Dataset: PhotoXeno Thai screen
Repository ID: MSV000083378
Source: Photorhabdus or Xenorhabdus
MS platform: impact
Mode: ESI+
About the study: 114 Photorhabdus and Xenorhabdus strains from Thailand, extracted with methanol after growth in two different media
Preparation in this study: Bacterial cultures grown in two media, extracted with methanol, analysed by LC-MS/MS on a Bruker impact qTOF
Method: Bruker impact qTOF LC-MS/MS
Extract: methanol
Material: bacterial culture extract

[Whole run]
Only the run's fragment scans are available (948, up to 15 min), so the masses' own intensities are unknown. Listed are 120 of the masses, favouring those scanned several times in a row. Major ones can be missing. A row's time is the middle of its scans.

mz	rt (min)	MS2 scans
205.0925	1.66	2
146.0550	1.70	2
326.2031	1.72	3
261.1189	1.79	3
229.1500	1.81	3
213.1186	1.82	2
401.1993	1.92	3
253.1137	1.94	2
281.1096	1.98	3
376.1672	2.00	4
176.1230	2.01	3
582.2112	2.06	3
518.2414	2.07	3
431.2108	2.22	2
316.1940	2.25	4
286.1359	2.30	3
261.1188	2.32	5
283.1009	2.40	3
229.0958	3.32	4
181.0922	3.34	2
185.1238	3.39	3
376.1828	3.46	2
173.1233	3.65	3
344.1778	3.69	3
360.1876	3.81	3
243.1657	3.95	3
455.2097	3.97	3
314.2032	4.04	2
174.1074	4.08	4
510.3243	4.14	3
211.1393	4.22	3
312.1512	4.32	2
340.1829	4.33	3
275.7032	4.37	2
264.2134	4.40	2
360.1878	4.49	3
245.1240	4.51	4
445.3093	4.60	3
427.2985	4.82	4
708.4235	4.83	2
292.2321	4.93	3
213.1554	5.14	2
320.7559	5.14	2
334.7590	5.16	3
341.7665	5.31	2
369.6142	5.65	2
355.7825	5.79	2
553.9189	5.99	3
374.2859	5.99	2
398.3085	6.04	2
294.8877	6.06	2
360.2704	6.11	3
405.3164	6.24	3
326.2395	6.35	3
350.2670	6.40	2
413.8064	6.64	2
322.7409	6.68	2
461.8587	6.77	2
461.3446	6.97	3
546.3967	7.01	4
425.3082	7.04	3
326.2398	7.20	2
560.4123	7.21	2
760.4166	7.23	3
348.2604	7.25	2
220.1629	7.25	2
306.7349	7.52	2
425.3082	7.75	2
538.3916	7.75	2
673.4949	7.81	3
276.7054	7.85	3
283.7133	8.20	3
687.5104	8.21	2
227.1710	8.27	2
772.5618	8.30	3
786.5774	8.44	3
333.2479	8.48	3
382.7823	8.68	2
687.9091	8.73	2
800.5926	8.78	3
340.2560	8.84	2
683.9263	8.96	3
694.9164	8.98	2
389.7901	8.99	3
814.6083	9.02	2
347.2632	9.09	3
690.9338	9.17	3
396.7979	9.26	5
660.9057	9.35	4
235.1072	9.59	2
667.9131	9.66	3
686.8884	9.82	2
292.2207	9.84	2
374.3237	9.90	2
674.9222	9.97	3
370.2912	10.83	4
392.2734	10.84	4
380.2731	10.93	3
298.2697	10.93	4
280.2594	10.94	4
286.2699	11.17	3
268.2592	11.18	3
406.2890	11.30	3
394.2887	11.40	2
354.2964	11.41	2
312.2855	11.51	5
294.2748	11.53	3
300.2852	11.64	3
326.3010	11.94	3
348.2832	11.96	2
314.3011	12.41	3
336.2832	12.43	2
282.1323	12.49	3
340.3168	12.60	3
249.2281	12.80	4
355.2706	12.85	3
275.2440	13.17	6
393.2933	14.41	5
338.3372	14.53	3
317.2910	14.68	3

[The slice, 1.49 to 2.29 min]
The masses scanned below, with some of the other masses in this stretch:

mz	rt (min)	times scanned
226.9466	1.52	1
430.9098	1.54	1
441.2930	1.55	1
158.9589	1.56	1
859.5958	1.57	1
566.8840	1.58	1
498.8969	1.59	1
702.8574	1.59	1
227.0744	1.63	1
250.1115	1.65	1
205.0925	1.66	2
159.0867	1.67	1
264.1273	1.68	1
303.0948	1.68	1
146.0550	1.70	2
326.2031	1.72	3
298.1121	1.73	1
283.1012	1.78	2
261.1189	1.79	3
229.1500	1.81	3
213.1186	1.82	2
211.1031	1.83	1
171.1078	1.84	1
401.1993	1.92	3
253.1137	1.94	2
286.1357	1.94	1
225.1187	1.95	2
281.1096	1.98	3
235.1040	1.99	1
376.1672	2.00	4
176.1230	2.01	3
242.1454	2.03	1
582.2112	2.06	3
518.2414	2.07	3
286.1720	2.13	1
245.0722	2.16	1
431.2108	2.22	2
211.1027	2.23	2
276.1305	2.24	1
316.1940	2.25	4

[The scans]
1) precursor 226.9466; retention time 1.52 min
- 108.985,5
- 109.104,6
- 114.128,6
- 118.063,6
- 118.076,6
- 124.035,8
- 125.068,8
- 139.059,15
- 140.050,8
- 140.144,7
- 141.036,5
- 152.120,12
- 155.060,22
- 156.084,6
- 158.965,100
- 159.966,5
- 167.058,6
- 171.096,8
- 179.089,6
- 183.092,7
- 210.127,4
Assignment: Not annotated.

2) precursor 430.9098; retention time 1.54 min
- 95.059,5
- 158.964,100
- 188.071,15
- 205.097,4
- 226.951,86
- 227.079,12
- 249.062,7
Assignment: Likely salt cluster ion.

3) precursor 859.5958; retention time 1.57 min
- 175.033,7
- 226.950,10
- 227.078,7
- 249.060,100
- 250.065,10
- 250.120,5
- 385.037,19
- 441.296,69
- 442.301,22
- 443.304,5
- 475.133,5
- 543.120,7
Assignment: The ion is C52H84NaO8+. A better scan would help confirm this.
Peak assignments:
249.060 = C9H13O8+

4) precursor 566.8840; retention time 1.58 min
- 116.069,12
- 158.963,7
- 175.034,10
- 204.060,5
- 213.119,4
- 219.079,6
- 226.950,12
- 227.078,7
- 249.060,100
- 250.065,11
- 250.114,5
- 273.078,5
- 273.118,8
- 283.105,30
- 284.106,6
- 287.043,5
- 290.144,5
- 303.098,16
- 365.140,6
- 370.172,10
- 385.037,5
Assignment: Likely salt cluster ion. A better scan would help confirm this.

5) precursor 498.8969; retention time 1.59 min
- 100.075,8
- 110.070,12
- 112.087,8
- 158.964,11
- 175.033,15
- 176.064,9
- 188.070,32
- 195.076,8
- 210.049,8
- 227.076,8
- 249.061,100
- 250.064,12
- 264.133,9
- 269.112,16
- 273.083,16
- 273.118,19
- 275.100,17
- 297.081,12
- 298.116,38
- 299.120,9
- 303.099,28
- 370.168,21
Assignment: Likely salt cluster ion. A better scan would help confirm this.

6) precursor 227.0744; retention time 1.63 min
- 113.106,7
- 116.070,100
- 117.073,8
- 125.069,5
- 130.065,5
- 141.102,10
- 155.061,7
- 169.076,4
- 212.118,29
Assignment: Low-mass fragments fit 116.070 C5H10NO2+.

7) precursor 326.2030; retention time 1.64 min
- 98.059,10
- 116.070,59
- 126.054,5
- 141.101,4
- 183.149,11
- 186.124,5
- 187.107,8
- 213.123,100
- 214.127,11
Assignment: Tentatively Ile-Pro-Pro, CCC(C)C(N)C(=O)N1CCCC1C(=O)N1CCCC1C(=O)O or a related isomer (C16H27N3O4, [M+H]+).
Peak assignments:
98.059 = C5H8NO+
116.070 = C5H10NO2+
126.054 = C6H8NO2+
141.101 = C7H13N2O+
183.149 = C10H19N2O+
186.124 = C8H16N3O2+
187.107 = C8H15N2O3+
213.123 = C10H17N2O3+
Chance of each structure for C16H27N3O4 [M+H]+:
Ile-Pro-Pro, CCC(C)C(N)C(=O)N1CCCC1C(=O)N1CCCC1C(=O)O (0.38)
Leu-Pro-Pro, CC(C)CC(N)C(=O)N1CCCC1C(=O)N1CCCC1C(=O)O (0.30)
something else (0.32)

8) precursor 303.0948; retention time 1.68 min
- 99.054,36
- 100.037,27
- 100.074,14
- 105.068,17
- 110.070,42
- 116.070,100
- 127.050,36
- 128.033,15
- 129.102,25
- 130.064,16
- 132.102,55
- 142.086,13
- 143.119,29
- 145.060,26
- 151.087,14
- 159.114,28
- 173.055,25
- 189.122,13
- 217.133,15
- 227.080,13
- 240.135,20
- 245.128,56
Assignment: Low-mass fragments fit 143.119 C7H15N2O+, 116.070 C5H10NO2+.

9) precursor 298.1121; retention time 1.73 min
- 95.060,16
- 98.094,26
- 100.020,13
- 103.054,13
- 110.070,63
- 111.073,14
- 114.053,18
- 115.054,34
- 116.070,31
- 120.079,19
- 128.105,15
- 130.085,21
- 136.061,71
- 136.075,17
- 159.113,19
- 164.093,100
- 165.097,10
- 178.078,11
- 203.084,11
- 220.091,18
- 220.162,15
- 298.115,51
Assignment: Best ion formula, uncertain: C11H16N5O5+. A better scan would help confirm this.
Peak assignments:
95.060 = C5H7N2+
98.094 = C6H12N+
103.054 = C8H7+
110.070 = C5H8N3+
114.053 = C5H8NO2+
116.070 = C5H10NO2+
120.079 = C8H10N+
128.105 = C7H14NO+
130.085 = C6H12NO2+
136.061 = C5H6N5+
136.075 = C8H10NO+
220.091 = C7H14N3O5+ (C4H2N2 lost)
298.115 = C11H16N5O5+ (precursor)

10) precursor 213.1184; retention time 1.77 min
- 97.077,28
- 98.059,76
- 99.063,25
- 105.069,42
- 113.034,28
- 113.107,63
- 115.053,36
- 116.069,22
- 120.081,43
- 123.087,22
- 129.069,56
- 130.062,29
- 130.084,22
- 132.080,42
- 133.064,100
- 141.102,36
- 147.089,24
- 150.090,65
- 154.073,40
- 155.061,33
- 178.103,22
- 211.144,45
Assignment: Low-mass fragments fit 116.069 C5H10NO2+, 113.107 C6H13N2+, 97.077 C5H9N2+.

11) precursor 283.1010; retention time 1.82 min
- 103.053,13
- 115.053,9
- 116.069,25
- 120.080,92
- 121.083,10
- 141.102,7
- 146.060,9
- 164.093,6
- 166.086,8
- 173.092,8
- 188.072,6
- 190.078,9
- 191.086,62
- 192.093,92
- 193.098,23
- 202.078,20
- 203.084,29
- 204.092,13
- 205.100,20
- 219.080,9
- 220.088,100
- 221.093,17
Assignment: Best ion formula, uncertain: C14H16N2NaO3+. This ion alone may not settle the call. Much of the strong signal is not assigned to this ion.

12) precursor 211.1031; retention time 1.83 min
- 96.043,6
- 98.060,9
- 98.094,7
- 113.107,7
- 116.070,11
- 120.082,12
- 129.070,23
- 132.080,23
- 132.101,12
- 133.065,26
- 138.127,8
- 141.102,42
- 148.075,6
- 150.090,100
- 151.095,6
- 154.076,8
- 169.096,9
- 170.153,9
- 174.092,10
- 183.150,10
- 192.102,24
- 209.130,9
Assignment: Low-mass fragments fit 116.070 C5H10NO2+, 113.107 C6H13N2+, 98.094 C6H12N+.

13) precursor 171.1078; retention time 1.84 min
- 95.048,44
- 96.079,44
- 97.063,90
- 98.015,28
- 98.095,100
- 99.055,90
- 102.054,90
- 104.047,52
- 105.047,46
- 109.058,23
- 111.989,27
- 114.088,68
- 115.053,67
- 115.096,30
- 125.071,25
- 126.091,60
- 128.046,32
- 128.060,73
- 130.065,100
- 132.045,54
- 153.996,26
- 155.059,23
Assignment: Low-mass fragments fit 98.095 C6H12N+.

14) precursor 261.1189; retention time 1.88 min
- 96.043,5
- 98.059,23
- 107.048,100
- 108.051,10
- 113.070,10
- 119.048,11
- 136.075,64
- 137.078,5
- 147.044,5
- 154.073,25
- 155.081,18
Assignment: [M+H]+ of C14H16N2O3; probably cyclo(tyrosyl-prolyl), O=C1NC(Cc2ccc(O)cc2)C(=O)N2CCCC12 or a near isomer. Likely class: Carboxylic acids and derivatives.
Peak assignments:
96.043 = C5H6NO+
98.059 = C5H8NO+
107.048 = C7H7O+
113.070 = C5H9N2O+
119.048 = C8H7O+
136.075 = C8H10NO+
147.044 = C9H7O2+
155.081 = C7H11N2O2+

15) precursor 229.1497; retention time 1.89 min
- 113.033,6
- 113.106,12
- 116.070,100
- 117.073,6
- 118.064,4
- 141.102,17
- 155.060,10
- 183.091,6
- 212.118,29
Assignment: Low-mass fragments fit 113.106 C6H13N2+.

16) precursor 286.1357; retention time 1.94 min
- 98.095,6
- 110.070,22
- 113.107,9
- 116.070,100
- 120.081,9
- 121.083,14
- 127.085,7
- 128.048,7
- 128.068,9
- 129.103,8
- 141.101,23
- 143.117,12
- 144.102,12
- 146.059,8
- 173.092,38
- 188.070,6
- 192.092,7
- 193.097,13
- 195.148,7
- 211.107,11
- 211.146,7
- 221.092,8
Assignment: Low-mass fragments fit 121.083 C5H13O3+, 116.070 C5H10NO2+, 113.107 C6H13N2+, 98.095 C6H12N+.

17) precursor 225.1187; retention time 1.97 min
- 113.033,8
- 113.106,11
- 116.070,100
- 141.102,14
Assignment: Low-mass fragments fit 116.070 C5H10NO2+, 113.106 C6H13N2+.

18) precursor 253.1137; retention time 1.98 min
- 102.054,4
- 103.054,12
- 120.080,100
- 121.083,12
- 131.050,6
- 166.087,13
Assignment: Tentatively Ser-phe, NC(CO)C(=O)NC(Cc1ccccc1)C(=O)O or a related isomer (C12H16N2O4, [M+H]+).
Peak assignments:
102.054 = C4H8NO2+
103.054 = C8H7+
120.080 = C8H10N+
131.050 = C9H7O+
166.087 = C9H12NO2+ (C3H5NO2 lost)

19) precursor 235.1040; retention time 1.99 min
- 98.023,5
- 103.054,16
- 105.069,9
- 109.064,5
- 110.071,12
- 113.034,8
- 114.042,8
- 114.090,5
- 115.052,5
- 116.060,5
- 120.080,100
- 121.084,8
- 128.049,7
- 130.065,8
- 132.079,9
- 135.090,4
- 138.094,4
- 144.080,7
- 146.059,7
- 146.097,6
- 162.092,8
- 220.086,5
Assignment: Ion C12H15N2O3+, likely [M+H]+ of C12H14N2O3; structure open. A better scan would help confirm this.
Peak assignments:
98.023 = C4H4NO2+
103.054 = C8H7+
105.069 = C8H9+
109.064 = C7H9O+
113.034 = C4H5N2O2+
114.090 = C6H12NO+
115.052 = C9H7+
120.080 = C8H10N+
128.049 = C9H6N+
130.065 = C9H8N+
132.079 = C9H10N+
135.090 = C8H11N2+
144.080 = C10H10N+ (C2H5NO3 lost)
146.059 = C9H8NO+ (C3H7NO2 lost)
146.097 = C10H12N+ (C2H3NO3 lost)
162.092 = C10H12NO+ (C2H3NO2 lost)
Chance of each structure for C12H14N2O3 [M+H]+:
CYCLO(-PHE-SER), O=C1NC(Cc2ccccc2)C(=O)NC1CO (0.35)
6-benzyl-3-hydroxy-3-methylpiperazine-2,5-dione, CC1(O)NC(=O)C(Cc2ccccc2)NC1=O (0.05)
something else (0.60)

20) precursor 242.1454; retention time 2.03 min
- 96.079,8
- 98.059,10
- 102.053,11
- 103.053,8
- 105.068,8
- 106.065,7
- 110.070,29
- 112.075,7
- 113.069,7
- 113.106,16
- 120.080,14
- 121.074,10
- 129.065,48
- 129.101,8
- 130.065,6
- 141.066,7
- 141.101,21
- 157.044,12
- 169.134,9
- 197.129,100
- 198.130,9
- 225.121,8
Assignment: Best ion formula, uncertain: C11H20N3O3+. A better scan would help confirm this.
Peak assignments:
96.079 = C6H10N+
98.059 = C5H8NO+
102.053 = C4H8NO2+
103.053 = C8H7+
105.068 = C8H9+
106.065 = C7H8N+
110.070 = C5H8N3+
113.069 = C5H9N2O+
113.106 = C6H13N2+
120.080 = C8H10N+
121.074 = C7H9N2+
129.065 = C5H9N2O2+
141.066 = C6H9N2O2+
141.101 = C7H13N2O+
169.134 = C9H17N2O+ (C2H3NO2 lost)
197.129 = C10H17N2O2+ (CH3NO lost)
225.121 = C11H17N2O3+ (NH3 lost)

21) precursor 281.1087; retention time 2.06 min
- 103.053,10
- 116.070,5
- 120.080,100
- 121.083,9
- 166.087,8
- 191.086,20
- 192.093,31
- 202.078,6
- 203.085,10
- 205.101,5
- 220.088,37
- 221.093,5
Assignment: Ion C13H17N2O5+, likely [M+H]+ of C13H16N2O5; structure open. A better scan would help confirm this.
Peak assignments:
103.053 = C8H7+
116.070 = C5H10NO2+
120.080 = C8H10N+
166.087 = C9H12NO2+
Chance of each structure for C13H16N2O5 [M+H]+:
beta-aspartyl-phenylalanine, NC(CC(=O)NC(Cc1ccccc1)C(=O)O)C(=O)O (0.43)
Asp-Phe, NC(CC(=O)O)C(=O)NC(Cc1ccccc1)C(=O)O (0.05)
something else (0.52)

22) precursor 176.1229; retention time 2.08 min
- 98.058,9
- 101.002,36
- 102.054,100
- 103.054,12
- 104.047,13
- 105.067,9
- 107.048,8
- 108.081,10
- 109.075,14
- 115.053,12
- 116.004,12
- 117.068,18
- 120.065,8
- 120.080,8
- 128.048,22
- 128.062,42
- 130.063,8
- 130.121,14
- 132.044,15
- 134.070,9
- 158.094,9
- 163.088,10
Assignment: Unassigned.

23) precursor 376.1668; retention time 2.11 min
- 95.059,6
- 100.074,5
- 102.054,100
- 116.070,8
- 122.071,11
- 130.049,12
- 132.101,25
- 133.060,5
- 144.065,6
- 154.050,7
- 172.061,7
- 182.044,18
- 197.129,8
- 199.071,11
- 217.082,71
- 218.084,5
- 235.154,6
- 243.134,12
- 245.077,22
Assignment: Ion C15H26N3O8+, likely [M+H]+ of C15H25N3O8; structure open.
Peak assignments:
95.059 = C5H7N2+
100.074 = C5H10NO+
102.054 = C4H8NO2+
116.070 = C5H10NO2+
122.071 = C6H8N3+
130.049 = C5H8NO3+
132.101 = C6H14NO2+
133.060 = C4H9N2O3+
144.065 = C6H10NO3+
154.050 = C7H8NO3+
172.061 = C7H10NO4+
182.044 = C8H8NO4+
197.129 = C10H17N2O2+
199.071 = C8H11N2O4+
217.082 = C8H13N2O5+
235.154 = C11H23O5+
243.134 = C11H19N2O4+
Chance of each structure for C15H25N3O8 [M+H]+:
Asp-Glu-Ile, CCC(C)C(NC(=O)C(CCC(=O)O)NC(=O)C(N)CC(=O)O)C(=O)O (0.07)
Asp-Glu-Leu, CC(C)CC(NC(=O)C(CCC(=O)O)NC(=O)C(N)CC(=O)O)C(=O)O (0.06)
something else (0.87)

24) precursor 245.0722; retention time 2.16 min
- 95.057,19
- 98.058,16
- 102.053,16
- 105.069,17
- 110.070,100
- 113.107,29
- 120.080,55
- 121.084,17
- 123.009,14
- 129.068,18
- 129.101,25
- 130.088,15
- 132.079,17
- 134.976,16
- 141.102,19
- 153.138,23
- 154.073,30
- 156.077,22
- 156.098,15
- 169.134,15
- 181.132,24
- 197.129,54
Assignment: Low-mass fragments fit 113.107 C6H13N2+, 102.053 C4H8NO2+.

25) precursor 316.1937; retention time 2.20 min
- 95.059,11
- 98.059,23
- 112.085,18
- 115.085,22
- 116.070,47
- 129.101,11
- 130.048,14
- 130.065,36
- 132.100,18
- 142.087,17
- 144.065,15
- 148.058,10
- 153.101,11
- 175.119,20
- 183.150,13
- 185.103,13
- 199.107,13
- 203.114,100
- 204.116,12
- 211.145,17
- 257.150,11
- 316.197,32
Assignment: Ion C13H26N5O4+, likely [M+H]+ of C13H25N5O4; structure open.
Peak assignments:
95.059 = C5H7N2+
98.059 = C5H8NO+
112.085 = C5H10N3+
115.085 = C5H11N2O+
116.070 = C5H10NO2+
130.048 = C5H8NO3+
130.065 = C9H8N+
132.100 = C6H14NO2+
142.087 = C7H12NO2+
144.065 = C6H10NO3+
153.101 = C8H13N2O+
175.119 = C6H15N4O2+
183.150 = C10H19N2O+
185.103 = C7H13N4O2+
199.107 = C9H15N2O3+
211.145 = C11H19N2O2+
257.150 = C12H21N2O4+ (CH5N3 lost)
316.197 = C13H26N5O4+ (precursor)

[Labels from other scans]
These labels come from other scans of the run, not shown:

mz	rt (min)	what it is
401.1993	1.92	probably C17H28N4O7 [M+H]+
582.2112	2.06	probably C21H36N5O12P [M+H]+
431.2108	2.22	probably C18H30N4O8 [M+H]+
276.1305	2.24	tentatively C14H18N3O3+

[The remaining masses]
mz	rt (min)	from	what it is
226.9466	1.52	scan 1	unknown
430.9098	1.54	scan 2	probably a salt cluster ion
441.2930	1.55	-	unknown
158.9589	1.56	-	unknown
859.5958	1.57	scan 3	probably C52H84NaO8+
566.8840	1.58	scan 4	probably a salt cluster ion
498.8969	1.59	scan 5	probably a salt cluster ion
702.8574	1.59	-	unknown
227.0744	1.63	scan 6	unknown
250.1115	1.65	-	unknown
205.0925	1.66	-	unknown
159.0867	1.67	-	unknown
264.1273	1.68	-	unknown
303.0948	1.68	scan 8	unknown
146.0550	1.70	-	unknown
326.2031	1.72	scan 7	tentatively Ile-Pro-Pro or an isomer, C16H27N3O4 [M+H]+
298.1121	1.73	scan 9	tentatively C11H16N5O5+
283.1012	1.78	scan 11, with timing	probably [M+Na]+ of the molecule that gives 261.1189 (likely cyclo(tyrosyl-prolyl) or an isomer)
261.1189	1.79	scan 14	likely cyclo(tyrosyl-prolyl) or an isomer, C14H16N2O3 [M+H]+
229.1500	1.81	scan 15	unknown
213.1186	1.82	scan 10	unknown
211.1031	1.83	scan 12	unknown
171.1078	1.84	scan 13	unknown
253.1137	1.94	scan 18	tentatively Ser-phe or an isomer, C12H16N2O4 [M+H]+
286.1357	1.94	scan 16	unknown
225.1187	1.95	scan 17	unknown
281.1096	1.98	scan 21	probably C13H16N2O5 [M+H]+
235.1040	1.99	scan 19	probably C12H14N2O3 [M+H]+
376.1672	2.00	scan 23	probably C15H25N3O8 [M+H]+
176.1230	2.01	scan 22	unknown
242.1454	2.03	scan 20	tentatively C11H20N3O3+
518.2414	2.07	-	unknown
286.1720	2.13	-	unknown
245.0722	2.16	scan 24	unknown
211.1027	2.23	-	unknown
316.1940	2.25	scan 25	probably C13H25N5O4 [M+H]+

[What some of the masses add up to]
- At 1.79 min, 2 masses probably come from one molecule, likely cyclo(tyrosyl-prolyl) or an isomer (C14H16N2O3): 261.1189 [M+H]+ and 283.1012 [M+Na]+.